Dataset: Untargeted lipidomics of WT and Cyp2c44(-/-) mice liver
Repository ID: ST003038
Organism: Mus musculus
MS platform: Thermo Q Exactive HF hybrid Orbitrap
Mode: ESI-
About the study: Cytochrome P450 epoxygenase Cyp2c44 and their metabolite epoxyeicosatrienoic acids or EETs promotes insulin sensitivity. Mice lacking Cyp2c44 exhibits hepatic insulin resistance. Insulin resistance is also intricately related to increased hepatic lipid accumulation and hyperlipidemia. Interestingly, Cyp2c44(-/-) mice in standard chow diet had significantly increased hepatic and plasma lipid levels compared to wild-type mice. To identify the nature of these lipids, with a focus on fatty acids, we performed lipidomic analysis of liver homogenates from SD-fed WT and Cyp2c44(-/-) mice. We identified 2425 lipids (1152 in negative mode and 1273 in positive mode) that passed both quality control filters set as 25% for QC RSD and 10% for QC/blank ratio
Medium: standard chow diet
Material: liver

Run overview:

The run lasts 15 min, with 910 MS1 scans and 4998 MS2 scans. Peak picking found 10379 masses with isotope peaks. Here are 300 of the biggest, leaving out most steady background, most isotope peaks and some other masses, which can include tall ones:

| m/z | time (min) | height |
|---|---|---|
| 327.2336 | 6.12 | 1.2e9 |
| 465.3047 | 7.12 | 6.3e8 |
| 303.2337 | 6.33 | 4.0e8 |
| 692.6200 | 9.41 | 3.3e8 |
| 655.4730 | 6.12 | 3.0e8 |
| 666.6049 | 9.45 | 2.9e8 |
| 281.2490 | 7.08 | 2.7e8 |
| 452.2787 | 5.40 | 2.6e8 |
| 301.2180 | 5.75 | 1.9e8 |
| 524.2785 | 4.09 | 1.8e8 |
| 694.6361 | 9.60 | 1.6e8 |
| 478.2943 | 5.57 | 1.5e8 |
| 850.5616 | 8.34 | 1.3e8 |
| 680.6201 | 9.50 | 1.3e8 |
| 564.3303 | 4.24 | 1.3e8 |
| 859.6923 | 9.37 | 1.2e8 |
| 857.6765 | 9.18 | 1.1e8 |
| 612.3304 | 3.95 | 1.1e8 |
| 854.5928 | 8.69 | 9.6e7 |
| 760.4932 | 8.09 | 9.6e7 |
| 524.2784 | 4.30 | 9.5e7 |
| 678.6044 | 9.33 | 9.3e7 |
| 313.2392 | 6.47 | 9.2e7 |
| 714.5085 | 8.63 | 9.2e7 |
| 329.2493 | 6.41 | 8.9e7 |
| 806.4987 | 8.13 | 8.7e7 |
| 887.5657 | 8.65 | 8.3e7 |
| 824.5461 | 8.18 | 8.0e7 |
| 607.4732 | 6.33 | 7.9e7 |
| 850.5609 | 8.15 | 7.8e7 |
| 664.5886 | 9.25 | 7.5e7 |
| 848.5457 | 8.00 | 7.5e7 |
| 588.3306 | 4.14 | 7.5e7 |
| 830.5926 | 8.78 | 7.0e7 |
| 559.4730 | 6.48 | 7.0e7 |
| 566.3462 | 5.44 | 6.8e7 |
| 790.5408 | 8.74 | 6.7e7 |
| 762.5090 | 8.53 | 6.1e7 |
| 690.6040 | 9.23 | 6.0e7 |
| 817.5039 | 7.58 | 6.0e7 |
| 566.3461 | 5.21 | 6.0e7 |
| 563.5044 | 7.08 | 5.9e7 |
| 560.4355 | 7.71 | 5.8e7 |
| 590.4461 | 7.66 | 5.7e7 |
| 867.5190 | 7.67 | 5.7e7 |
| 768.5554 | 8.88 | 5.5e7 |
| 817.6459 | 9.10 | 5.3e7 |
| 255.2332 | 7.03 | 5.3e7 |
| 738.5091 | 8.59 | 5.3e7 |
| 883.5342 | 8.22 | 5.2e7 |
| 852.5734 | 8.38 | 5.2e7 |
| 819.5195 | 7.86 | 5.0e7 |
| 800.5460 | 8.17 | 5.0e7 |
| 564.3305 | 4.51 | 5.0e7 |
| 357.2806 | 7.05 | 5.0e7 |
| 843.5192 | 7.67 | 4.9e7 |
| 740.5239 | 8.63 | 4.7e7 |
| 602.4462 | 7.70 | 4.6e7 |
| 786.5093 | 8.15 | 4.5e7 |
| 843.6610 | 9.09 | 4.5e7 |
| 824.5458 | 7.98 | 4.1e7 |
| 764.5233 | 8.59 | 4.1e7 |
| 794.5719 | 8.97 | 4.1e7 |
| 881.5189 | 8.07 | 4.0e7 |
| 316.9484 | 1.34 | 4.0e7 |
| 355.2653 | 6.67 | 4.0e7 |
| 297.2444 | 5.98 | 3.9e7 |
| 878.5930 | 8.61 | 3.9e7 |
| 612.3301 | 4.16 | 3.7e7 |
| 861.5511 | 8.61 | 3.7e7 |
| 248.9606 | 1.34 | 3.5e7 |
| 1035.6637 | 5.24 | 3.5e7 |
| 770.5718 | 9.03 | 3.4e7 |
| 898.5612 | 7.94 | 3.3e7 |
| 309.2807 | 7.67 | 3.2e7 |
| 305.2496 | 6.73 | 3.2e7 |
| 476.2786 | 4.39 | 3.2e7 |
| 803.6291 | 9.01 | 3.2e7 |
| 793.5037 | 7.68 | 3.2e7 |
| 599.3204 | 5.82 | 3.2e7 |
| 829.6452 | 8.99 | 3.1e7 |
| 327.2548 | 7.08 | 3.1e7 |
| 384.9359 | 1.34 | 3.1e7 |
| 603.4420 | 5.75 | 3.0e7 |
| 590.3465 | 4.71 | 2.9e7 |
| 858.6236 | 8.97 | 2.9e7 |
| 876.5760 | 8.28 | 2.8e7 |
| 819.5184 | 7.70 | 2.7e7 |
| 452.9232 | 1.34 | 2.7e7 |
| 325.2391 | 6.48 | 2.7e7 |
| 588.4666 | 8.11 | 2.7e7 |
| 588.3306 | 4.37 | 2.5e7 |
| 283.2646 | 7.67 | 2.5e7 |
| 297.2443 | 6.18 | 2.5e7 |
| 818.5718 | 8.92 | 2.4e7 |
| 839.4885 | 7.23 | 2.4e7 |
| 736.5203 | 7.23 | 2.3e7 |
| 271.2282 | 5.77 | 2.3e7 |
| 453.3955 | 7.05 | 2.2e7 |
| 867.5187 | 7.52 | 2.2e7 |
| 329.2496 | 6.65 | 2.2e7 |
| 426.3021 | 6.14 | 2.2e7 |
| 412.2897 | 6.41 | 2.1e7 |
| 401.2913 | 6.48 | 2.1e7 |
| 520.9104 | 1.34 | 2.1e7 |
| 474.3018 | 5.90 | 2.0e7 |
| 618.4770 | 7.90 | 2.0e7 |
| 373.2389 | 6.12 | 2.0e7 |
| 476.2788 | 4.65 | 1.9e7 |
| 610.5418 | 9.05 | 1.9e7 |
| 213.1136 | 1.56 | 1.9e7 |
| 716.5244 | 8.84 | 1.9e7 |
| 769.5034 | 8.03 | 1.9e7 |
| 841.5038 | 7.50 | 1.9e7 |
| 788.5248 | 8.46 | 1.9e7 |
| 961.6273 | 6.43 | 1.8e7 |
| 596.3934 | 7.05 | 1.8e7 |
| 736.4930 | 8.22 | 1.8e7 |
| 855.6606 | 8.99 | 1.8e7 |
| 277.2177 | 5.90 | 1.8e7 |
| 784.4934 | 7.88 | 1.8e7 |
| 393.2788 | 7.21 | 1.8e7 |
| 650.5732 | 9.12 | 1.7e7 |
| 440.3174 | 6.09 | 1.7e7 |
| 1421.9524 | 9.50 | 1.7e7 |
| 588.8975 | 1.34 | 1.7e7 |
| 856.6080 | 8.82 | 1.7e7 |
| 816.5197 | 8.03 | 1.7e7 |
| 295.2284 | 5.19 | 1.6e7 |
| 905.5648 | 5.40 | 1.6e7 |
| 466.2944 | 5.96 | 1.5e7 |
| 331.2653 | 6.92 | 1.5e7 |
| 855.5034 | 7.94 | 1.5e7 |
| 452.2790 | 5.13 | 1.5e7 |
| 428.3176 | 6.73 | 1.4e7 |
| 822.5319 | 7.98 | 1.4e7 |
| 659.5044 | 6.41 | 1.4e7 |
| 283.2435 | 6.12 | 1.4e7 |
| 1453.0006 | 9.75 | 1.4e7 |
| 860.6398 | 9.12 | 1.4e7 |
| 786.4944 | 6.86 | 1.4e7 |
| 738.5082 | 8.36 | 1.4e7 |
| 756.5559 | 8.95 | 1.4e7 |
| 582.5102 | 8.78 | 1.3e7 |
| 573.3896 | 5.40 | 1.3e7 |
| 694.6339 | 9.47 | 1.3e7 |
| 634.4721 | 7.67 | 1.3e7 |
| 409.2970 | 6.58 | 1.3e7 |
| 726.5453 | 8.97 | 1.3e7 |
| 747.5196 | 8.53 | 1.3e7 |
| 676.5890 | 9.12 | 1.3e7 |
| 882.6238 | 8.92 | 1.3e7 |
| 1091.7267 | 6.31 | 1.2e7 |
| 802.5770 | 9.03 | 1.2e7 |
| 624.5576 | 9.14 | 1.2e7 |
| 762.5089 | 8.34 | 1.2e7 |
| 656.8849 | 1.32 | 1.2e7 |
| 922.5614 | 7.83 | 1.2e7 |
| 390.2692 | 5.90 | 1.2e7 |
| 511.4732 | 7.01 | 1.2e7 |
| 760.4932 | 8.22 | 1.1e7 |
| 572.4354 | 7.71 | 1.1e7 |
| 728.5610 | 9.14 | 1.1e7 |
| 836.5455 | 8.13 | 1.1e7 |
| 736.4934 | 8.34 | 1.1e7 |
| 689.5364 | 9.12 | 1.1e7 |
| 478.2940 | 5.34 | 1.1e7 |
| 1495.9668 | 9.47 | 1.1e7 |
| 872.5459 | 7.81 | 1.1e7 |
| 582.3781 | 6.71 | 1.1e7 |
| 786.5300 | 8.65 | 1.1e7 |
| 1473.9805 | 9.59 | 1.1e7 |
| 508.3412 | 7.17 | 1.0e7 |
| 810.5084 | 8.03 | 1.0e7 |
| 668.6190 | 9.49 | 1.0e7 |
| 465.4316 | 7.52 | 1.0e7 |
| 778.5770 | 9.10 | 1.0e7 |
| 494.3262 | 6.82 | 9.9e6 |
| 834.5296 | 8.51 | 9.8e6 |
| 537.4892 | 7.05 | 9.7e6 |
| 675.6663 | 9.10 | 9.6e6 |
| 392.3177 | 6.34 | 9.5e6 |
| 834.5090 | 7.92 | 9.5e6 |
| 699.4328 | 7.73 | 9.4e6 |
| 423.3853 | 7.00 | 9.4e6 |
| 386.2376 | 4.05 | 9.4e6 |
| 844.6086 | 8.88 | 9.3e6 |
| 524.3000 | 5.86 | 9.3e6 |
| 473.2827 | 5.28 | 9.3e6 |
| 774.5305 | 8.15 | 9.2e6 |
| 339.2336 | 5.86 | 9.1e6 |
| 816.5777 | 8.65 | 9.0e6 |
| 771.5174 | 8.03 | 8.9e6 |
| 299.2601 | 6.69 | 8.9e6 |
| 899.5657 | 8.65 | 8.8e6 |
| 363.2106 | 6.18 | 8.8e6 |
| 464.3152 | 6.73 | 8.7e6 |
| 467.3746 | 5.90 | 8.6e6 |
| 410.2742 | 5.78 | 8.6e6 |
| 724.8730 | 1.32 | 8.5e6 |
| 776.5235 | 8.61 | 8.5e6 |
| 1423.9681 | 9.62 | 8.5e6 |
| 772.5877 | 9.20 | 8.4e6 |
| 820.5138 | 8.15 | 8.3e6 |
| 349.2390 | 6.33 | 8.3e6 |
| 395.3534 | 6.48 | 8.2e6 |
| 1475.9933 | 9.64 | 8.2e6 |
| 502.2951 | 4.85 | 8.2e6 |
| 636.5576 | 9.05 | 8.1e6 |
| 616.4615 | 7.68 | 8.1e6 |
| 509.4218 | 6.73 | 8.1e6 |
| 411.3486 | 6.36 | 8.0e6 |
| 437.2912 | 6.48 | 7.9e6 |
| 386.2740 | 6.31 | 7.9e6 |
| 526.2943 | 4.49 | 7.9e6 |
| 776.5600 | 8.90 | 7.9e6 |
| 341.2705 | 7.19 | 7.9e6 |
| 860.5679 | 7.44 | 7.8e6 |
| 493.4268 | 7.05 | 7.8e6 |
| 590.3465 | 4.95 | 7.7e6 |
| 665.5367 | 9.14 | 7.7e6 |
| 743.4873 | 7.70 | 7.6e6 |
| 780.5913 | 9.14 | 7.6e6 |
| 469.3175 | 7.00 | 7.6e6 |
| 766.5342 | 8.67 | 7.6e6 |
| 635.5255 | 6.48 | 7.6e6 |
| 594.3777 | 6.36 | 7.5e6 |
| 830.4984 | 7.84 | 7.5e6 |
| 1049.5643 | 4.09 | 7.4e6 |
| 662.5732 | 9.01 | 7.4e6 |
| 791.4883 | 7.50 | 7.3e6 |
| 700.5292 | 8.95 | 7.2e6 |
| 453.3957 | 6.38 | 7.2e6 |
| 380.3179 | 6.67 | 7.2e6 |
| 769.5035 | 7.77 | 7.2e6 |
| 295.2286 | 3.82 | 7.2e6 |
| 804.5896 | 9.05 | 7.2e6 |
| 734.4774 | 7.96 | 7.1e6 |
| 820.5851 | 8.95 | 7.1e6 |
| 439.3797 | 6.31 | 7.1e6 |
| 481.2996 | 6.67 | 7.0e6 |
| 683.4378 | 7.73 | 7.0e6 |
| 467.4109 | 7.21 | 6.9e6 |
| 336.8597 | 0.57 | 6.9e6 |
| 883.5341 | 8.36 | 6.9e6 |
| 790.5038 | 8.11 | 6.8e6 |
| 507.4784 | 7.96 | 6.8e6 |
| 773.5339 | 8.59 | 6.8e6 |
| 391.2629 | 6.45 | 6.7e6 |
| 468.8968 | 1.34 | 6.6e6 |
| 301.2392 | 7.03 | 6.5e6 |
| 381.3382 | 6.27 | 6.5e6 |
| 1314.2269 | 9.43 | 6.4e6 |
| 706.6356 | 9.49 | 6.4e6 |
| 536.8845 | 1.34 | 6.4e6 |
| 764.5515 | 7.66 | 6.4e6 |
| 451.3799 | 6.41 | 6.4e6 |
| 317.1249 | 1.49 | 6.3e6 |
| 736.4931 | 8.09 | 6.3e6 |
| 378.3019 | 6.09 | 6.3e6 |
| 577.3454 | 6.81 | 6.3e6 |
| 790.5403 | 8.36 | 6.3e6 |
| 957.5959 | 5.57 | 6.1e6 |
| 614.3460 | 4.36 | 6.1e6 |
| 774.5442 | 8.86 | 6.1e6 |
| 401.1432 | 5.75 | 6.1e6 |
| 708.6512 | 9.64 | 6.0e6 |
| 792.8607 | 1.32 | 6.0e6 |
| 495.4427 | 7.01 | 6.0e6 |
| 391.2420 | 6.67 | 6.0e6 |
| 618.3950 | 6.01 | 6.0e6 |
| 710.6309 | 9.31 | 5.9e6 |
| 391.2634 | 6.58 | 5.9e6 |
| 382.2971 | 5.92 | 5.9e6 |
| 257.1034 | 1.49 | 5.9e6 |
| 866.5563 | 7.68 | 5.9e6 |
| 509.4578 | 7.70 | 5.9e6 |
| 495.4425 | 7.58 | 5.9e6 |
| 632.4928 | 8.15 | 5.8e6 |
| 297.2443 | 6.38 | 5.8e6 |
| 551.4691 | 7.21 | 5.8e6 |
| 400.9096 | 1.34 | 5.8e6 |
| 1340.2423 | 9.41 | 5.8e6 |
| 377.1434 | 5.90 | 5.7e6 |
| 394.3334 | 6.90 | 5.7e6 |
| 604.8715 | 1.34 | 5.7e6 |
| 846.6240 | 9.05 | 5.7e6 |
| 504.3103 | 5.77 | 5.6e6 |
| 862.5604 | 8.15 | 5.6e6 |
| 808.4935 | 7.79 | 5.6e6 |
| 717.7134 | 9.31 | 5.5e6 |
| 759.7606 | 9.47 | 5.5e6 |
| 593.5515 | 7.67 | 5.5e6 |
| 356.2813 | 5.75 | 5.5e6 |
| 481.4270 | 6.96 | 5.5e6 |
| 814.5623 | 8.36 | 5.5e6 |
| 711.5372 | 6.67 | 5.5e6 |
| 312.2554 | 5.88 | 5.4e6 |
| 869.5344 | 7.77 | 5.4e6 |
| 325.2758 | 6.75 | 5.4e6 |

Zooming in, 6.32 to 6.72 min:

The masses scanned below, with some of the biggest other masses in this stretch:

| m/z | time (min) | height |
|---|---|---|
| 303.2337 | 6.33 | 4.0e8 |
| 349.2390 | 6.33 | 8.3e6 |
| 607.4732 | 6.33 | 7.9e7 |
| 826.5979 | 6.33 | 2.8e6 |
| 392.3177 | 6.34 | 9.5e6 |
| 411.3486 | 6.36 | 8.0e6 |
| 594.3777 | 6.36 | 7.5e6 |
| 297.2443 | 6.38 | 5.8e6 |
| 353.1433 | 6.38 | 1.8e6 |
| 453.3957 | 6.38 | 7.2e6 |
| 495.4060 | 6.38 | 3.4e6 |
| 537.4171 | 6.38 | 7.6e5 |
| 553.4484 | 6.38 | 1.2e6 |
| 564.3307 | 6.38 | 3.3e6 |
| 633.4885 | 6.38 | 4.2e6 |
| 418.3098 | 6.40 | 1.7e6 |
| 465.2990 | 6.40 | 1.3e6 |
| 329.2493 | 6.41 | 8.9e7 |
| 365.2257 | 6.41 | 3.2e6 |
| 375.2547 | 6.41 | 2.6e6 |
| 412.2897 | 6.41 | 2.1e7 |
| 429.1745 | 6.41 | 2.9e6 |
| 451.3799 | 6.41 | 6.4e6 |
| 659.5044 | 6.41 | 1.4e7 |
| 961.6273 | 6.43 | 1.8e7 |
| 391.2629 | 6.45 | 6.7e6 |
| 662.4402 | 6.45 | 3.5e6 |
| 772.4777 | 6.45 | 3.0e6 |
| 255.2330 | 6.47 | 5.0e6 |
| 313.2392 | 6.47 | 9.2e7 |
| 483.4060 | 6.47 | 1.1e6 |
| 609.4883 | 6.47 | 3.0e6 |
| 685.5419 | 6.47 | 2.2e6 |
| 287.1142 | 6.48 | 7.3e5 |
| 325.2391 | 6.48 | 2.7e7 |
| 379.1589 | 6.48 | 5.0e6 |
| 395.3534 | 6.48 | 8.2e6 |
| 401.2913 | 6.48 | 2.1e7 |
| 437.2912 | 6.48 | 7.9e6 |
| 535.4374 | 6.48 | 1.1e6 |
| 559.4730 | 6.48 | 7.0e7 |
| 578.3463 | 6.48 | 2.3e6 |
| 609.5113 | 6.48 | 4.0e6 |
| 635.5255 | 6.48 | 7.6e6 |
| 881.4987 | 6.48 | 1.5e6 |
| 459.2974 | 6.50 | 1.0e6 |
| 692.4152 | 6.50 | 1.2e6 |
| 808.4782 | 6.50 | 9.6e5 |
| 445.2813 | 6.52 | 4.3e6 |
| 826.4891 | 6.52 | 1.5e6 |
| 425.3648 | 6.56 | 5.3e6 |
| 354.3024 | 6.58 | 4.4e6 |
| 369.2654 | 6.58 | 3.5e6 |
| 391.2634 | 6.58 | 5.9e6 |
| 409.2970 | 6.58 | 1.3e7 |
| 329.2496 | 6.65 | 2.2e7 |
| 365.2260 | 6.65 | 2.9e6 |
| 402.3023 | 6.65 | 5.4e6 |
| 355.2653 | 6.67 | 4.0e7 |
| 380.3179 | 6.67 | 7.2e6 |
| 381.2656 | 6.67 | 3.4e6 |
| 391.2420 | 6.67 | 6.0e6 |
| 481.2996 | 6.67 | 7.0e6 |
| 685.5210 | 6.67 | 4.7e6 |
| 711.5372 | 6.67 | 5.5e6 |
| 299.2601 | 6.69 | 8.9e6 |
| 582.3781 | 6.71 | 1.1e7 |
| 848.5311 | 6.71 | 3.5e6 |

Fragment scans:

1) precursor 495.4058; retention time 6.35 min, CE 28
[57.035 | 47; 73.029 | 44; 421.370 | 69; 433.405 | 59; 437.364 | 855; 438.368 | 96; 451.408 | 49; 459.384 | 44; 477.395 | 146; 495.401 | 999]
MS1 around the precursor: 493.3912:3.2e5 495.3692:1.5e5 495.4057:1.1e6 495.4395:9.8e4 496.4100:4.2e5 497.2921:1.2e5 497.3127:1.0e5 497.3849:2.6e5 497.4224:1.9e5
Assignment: Precursor loses H2O to 477.395. Ranked ion formulas (unconfirmed): C30H55O5- 0.96. Under C30H55O5-: fragment formulas: 477.395 C30H53O4-, 437.364 C27H49O4-, 433.405 C29H53O2-, 421.370 C27H49O3-, 73.029 C3H5O2-, 57.035 C3H5O-. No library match.

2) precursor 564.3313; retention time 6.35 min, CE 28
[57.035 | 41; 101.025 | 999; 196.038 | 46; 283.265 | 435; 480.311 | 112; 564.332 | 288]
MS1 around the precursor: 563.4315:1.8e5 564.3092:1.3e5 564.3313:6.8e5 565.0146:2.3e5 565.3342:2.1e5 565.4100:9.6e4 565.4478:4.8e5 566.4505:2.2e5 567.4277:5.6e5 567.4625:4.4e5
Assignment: Assigned product ions: 480.311 C23H47NO7P-, 283.265 C18H35O2-, 101.025 C4H5O3-. A weak lead: PE 22:1;O, C27H52NO9P, [M-H]-.

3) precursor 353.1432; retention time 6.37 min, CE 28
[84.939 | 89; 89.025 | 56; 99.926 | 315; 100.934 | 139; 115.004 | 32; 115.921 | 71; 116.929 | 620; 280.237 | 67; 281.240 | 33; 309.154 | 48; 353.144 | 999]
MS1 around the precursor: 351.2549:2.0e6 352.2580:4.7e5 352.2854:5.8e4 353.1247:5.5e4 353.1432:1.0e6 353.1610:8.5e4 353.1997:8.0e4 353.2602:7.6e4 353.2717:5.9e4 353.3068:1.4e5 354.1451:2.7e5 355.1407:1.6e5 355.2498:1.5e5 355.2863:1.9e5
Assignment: By mass alone: 115.004 C4H3O4-, 89.025 C3H5O3-. Formula: undetermined. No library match.

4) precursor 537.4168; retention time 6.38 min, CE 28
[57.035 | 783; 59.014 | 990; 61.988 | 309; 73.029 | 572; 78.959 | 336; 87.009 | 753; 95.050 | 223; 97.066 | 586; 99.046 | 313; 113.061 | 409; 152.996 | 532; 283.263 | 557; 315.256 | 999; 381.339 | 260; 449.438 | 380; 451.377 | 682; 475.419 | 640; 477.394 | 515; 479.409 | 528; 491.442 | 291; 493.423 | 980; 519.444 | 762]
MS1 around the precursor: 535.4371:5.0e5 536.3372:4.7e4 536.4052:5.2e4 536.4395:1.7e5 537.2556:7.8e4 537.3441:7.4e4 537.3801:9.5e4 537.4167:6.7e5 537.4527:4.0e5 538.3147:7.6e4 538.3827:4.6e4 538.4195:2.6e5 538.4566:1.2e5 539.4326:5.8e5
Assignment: Precursor loses C2H4O2 to 477.394. By mass alone: 113.061 C6H9O2-, 97.066 C6H9O-, 87.009 C3H3O3-, 59.014 C2H3O2-, 57.035 C3H5O-. Formula: undetermined. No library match.

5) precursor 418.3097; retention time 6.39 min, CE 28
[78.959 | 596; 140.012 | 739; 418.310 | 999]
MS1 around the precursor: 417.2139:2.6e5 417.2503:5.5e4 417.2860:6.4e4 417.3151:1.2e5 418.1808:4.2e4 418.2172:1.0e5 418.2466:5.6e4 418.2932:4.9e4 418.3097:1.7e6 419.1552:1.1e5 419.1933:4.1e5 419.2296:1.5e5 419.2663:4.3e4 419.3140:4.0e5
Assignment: Ranked ion formulas (unconfirmed): C22H45NO4P- 0.69. The first would be C22H46NO4P as [M-H]-. Under C22H45NO4P-: peaks explained: 140.012 C2H7NO4P-, 78.959 O3P-. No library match.

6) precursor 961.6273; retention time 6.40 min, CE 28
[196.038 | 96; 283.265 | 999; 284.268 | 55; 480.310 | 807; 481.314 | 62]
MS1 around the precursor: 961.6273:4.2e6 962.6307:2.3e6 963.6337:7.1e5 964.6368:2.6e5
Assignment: Peaks explained: 480.310 C23H47NO7P-, 283.265 C18H35O2-. Ion formula C46H95N2O14P2-; adduct and structure open. Class: Glycerophospholipids.

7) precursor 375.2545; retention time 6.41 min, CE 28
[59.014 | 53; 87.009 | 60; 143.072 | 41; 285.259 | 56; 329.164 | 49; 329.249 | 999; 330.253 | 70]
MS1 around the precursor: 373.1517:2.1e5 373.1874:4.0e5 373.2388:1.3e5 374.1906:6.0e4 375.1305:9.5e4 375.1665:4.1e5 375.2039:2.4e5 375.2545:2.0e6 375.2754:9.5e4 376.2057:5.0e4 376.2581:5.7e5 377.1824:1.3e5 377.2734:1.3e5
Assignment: Fragment formulas: 329.249 C22H33O2-, 285.259 C21H33-, 87.009 C3H3O3-, 59.014 C2H3O2-. Ion formula C23H35O4-; adduct and structure open. Class: Fatty Acyls.

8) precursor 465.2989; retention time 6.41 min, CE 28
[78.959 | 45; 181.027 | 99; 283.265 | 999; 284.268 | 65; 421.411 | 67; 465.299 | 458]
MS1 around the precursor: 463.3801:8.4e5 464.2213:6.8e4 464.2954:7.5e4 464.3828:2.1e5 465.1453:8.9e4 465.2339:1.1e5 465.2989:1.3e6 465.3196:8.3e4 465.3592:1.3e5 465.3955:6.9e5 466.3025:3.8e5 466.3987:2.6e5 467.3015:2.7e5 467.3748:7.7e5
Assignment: Assigned ions: 283.265 C18H35O2-, 181.027 C5H10O5P-, 78.959 O3P-. C23H46O7P-; most likely C23H47O7P as [M-H]-. No structure assigned. Class: Glycerophospholipids.
Chance of each structure for C23H47O7P [M-H]-: CCCCCCCCCCCCCCCCCC(=O)OCC(O)COP(=O)(O)OCC (in silico), p=0.17; not listed, p=0.83

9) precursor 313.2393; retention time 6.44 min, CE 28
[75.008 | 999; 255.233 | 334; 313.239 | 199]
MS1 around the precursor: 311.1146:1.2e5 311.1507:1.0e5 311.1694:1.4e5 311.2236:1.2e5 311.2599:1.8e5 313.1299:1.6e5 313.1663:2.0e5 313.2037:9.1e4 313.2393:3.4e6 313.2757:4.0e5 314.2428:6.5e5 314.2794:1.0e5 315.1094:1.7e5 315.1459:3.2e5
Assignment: Fragment formulas: 255.233 C16H31O2-, 75.008 C2H3O3-. Ion formula C18H33O4-; adduct and structure open.

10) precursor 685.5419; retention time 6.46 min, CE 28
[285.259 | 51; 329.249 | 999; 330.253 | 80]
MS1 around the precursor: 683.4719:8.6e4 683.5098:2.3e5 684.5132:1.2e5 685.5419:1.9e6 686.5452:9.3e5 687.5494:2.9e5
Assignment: Tentative composition C43H73O6-. This scan alone may not settle the call.

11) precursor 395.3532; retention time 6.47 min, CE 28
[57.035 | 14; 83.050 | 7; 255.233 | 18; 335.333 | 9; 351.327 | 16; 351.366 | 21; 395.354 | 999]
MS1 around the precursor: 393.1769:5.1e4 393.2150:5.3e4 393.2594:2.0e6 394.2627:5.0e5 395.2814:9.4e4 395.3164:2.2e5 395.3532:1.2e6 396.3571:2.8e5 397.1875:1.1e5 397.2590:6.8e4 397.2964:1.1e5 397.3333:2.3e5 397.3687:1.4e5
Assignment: Precursor loses C2H4O2 to 335.333. Peaks explained: 351.327 C23H43O2-, 335.333 C23H43O-, 255.233 C16H31O2-, 57.035 C3H5O-. Ion formula C25H47O3-; adduct and structure open.

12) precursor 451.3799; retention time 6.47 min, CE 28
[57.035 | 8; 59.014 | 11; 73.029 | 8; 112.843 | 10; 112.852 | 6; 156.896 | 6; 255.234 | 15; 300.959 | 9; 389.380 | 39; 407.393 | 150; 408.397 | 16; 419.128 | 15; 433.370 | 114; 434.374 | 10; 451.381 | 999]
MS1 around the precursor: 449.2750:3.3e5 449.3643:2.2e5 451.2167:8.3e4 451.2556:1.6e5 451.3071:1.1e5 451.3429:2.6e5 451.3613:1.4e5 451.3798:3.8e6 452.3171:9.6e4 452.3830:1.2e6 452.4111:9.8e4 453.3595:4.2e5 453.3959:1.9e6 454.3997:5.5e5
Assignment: Precursor loses H2O to 433.370. Assigned product ions: 433.370 C28H49O3-, 389.380 C27H49O-, 255.234 C16H31O2-, 73.029 C3H5O2-, 59.014 C2H3O2-, 57.035 C3H5O-. Ion formula C28H51O4-; adduct and structure open.

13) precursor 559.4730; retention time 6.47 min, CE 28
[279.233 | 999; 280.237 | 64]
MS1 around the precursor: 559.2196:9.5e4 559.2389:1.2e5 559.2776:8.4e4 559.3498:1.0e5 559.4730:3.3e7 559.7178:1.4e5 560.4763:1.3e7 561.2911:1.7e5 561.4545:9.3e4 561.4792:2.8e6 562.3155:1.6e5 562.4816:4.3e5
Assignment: Ion formula C36H63O4-; adduct and structure open. This ion alone may not settle the call.

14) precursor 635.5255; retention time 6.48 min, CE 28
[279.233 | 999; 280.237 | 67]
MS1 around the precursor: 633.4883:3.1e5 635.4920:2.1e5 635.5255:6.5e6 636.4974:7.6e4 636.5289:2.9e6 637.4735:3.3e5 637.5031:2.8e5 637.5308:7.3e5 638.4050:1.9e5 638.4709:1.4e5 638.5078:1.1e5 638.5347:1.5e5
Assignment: Tentative composition C39H71O6-.

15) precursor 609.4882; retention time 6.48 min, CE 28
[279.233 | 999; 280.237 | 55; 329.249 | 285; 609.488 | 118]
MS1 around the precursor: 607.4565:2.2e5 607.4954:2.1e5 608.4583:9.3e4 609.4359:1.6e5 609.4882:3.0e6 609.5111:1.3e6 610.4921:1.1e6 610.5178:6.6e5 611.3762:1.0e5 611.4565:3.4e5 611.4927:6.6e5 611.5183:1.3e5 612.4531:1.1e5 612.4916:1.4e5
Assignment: Assigned ions: 329.249 C22H33O2-, 279.233 C18H31O2-. Ion formula C40H65O4-; adduct and structure open. Class: Fatty Acyls.

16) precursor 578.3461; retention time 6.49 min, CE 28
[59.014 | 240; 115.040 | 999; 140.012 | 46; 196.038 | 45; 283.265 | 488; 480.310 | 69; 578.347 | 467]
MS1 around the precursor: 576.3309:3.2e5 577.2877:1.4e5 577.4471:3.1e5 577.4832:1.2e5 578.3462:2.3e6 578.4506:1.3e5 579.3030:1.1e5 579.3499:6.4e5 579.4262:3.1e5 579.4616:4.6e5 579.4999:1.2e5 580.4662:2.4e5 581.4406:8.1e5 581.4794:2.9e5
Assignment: Assigned ions: 480.310 C23H47NO7P-, 283.265 C18H35O2-, 115.040 C5H7O3-, 59.014 C2H3O2-. Ion formula C28H53NO9P-; adduct and structure open. Class: Glycerophospholipids.

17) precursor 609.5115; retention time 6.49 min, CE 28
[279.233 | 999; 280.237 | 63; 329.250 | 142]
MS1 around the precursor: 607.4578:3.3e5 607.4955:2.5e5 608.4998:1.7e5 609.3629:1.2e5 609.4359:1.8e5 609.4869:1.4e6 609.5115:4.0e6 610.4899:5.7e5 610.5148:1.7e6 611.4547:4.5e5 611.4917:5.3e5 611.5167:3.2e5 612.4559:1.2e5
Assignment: Assigned product ions: 329.250 C22H33O2-, 279.233 C18H31O2-. Level 4: C37H69O6-.

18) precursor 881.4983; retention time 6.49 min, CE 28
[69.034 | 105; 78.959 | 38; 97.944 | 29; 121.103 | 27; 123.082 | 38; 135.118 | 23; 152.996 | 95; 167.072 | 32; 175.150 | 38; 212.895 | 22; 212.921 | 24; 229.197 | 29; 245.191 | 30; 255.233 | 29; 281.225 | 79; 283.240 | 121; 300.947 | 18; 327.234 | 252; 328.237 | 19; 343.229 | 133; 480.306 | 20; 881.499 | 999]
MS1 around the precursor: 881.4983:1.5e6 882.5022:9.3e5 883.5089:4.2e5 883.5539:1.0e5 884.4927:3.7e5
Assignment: Fragment formulas: 343.229 C22H31O3-, 327.234 C22H31O2-, 152.996 C3H6O5P-, 69.034 C4H5O-. Tentative composition C50H74O11P-.

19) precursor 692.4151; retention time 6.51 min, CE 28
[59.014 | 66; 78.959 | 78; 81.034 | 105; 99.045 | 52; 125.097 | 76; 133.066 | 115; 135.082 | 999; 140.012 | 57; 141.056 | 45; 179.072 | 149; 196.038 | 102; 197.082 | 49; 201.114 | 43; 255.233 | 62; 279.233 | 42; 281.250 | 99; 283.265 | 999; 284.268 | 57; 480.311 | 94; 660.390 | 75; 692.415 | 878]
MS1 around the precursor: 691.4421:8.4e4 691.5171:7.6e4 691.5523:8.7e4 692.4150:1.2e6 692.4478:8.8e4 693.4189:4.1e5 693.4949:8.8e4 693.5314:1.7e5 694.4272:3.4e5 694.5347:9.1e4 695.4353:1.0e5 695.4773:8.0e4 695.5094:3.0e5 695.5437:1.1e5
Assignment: Fragment formulas: 283.265 C18H35O2-, 135.082 C9H11O-. Best formula C34H64NO11P as [M-H]-; not identified further.

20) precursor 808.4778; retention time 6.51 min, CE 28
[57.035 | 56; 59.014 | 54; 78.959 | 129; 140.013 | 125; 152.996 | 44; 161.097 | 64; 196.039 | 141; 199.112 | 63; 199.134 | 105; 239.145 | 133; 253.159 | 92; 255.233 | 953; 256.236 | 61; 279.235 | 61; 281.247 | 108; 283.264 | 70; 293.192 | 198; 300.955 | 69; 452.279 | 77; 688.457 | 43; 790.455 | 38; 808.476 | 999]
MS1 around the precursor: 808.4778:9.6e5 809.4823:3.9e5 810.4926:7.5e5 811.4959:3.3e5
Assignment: Tentative composition C43H71NO11P-. This ion alone may not settle the call.

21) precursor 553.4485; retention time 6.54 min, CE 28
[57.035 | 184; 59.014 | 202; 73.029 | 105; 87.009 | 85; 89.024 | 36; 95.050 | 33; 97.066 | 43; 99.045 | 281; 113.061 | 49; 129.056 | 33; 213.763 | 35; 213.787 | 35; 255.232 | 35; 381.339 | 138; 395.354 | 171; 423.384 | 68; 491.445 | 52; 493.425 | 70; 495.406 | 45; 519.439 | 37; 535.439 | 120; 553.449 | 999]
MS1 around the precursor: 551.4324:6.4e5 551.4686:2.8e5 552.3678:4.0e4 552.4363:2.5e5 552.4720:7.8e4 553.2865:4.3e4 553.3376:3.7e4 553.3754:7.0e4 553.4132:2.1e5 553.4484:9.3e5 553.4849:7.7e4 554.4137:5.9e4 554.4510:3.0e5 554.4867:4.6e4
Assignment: Fragments: 535.439 C33H59O5-, 395.354 C25H47O3-, 381.339 C24H45O3-, 99.045 C5H7O2-, 59.014 C2H3O2-, 57.035 C3H5O-. Tentative composition C33H61O6-.

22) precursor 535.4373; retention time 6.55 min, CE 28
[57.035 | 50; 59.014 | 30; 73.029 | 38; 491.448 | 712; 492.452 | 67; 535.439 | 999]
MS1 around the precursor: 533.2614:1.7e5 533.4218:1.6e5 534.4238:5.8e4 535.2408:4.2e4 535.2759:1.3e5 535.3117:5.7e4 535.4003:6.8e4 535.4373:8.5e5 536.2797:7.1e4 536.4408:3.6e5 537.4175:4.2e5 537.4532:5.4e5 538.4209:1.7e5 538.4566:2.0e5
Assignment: Peaks explained: 491.448 C32H59O3-, 73.029 C3H5O2-, 57.035 C3H5O-. Ion formula C33H59O5-; adduct and structure open. Class: Fatty Acyls.

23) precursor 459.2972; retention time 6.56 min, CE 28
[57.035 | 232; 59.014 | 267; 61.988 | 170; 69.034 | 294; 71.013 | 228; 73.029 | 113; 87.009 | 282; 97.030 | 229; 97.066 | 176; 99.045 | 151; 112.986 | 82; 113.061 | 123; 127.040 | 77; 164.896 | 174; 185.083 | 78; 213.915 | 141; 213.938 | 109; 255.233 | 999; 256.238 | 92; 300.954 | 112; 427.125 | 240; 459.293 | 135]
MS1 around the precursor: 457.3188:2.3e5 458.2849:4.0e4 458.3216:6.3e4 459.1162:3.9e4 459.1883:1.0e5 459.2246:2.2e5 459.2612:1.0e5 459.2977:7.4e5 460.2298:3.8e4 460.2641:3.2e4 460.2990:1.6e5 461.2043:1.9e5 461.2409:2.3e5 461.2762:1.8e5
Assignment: Assigned product ions: 255.233 C16H31O2-, 87.009 C3H3O3-, 59.014 C2H3O2-, 57.035 C3H5O-. Tentative composition C24H43O8-.

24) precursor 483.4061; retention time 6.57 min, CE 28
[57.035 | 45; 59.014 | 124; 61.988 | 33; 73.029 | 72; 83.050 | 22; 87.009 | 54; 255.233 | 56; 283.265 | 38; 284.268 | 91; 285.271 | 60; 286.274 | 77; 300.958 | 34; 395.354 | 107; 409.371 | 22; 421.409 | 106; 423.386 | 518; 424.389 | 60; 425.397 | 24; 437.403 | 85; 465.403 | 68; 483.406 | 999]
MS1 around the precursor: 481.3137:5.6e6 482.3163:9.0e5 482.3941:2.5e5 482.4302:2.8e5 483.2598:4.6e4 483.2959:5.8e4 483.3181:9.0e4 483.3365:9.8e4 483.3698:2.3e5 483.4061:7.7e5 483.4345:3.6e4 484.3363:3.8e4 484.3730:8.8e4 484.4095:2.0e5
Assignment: Peaks explained: 423.386 C27H51O3-, 395.354 C25H47O3-, 59.014 C2H3O2-. Ion formula C29H55O5-; adduct and structure open.

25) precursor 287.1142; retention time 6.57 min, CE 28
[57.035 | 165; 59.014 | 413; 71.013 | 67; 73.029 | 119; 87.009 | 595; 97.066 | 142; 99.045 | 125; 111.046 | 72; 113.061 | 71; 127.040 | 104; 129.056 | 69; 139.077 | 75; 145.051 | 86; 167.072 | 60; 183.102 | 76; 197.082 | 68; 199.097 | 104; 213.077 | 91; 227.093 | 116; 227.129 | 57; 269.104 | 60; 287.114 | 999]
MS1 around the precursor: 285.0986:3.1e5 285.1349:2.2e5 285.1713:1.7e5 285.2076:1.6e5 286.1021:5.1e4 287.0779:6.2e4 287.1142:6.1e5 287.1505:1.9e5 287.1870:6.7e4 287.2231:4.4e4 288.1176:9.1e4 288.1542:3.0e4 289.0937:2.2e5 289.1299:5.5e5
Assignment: Fragment formulas: 87.009 C3H3O3-, 59.014 C2H3O2-. Tentative composition C13H19O7-.

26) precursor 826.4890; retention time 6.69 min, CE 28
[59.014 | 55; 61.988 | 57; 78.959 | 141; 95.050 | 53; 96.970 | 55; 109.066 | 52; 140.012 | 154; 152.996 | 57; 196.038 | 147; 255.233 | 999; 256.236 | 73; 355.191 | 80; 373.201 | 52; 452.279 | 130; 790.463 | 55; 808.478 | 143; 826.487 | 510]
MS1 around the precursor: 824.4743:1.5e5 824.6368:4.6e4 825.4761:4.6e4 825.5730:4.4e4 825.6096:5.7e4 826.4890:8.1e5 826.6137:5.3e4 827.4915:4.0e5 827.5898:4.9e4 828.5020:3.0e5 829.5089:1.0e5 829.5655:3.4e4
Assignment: Characteristic ions: 255.233 fatty acyl carboxylate 16:0, 196.038 glycerophosphoethanolamine minus water, 140.012 phosphoethanolamine. C43H74NO12P, [M-H]-: PE 38:6;O4 or an isomer (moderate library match). Compound class: phosphatidylethanolamine.

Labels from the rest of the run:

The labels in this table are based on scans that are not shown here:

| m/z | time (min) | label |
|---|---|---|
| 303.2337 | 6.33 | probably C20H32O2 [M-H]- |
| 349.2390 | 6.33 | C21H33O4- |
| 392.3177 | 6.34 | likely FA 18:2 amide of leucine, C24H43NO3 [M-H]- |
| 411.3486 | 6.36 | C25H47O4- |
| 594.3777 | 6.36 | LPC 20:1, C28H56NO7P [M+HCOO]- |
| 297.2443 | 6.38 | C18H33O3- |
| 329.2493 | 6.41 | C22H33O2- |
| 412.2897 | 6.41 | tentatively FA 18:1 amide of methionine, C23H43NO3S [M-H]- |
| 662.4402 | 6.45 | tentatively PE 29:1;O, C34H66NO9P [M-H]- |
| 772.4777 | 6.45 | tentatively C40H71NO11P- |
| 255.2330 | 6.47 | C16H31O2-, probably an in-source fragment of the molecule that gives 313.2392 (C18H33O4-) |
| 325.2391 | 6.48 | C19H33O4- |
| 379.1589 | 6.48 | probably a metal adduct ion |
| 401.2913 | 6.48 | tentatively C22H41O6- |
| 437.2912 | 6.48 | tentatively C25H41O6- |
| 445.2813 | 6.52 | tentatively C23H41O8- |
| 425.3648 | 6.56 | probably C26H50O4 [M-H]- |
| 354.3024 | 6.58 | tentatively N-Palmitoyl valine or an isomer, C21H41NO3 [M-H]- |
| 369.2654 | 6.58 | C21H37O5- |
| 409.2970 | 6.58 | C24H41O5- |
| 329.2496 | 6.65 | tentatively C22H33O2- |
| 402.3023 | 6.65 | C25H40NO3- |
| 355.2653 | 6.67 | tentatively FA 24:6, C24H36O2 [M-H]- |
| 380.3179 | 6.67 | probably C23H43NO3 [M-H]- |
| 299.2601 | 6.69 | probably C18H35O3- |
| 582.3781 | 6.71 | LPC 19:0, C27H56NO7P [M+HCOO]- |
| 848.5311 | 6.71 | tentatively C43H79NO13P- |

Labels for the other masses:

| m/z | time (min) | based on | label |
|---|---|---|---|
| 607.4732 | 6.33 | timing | probably [2M-H]- of the molecule that gives 303.2337 (C20H32O2) |
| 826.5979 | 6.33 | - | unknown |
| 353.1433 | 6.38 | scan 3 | unknown |
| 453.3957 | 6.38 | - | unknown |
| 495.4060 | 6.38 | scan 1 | unknown |
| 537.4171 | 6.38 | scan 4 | unknown |
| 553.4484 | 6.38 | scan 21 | tentatively C33H61O6- |
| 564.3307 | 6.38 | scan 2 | tentatively PE 22:1;O, C27H52NO9P [M-H]- |
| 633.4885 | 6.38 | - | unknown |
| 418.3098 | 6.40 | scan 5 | unknown |
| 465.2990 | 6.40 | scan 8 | probably C23H47O7P [M-H]- |
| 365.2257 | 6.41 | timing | probably [M+Cl]- of the molecule that gives 329.2493 (C22H34O2) |
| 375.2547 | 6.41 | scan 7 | C23H35O4- |
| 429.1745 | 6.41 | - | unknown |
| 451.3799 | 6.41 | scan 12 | probably C28H51O4- |
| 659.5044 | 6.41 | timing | probably [2M-H]- of the molecule that gives 329.2493 (C22H34O2) |
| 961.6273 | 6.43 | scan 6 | C46H95N2O14P2- |
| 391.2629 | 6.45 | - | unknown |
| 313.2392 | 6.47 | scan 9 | C18H33O4- |
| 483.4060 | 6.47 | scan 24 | C29H55O5- |
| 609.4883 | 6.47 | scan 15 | C40H65O4- |
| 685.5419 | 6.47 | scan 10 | tentatively C43H73O6- |
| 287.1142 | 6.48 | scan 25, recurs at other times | tentatively C13H19O7- (perhaps background, or a peak's tail) |
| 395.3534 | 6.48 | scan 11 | C25H47O3- |
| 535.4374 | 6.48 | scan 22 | C33H59O5- |
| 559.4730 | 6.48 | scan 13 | probably C36H63O4- |
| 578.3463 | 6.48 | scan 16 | C28H53NO9P- |
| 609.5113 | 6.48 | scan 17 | C37H69O6- |
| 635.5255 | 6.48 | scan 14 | tentatively C39H71O6- |
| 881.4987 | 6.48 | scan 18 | tentatively C50H74O11P- |
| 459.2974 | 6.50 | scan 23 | tentatively C24H43O8- |
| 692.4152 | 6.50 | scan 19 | probably C34H64NO11P [M-H]- |
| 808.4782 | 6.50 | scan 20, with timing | probably [M-H-H2O]- of the molecule that gives 826.4891 (tentatively PE 38:6;O4 or an isomer) |
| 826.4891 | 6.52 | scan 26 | tentatively PE 38:6;O4 or an isomer, C43H74NO12P [M-H]- |
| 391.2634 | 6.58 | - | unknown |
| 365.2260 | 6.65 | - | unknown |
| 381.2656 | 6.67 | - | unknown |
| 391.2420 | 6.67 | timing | probably [M+Cl]- of the molecule that gives 355.2653 (tentatively FA 24:6) |
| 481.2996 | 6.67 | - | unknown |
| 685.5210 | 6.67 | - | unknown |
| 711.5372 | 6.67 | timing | probably [2M-H]- of the molecule that gives 355.2653 (tentatively FA 24:6) |

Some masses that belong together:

- At 6.33 min, 2 masses probably come from one molecule, C20H32O2: 303.2337 [M-H]- and 607.4732 [2M-H]-.
- At 6.41 min, 3 masses probably come from one molecule, C22H34O2: 329.2493 [M-H]-, 365.2257 [M+Cl]- and 659.5044 [2M-H]-.
- At 6.52 min, 2 masses probably come from one molecule, tentatively PE 38:6;O4 or an isomer (C43H74NO12P): 826.4891 [M-H]- and 808.4782 [M-H-H2O]-.
- At 6.67 min, 3 masses probably come from one molecule, tentatively FA 24:6 (C24H36O2): 355.2653 [M-H]-, 391.2420 [M+Cl]- and 711.5372 [2M-H]-.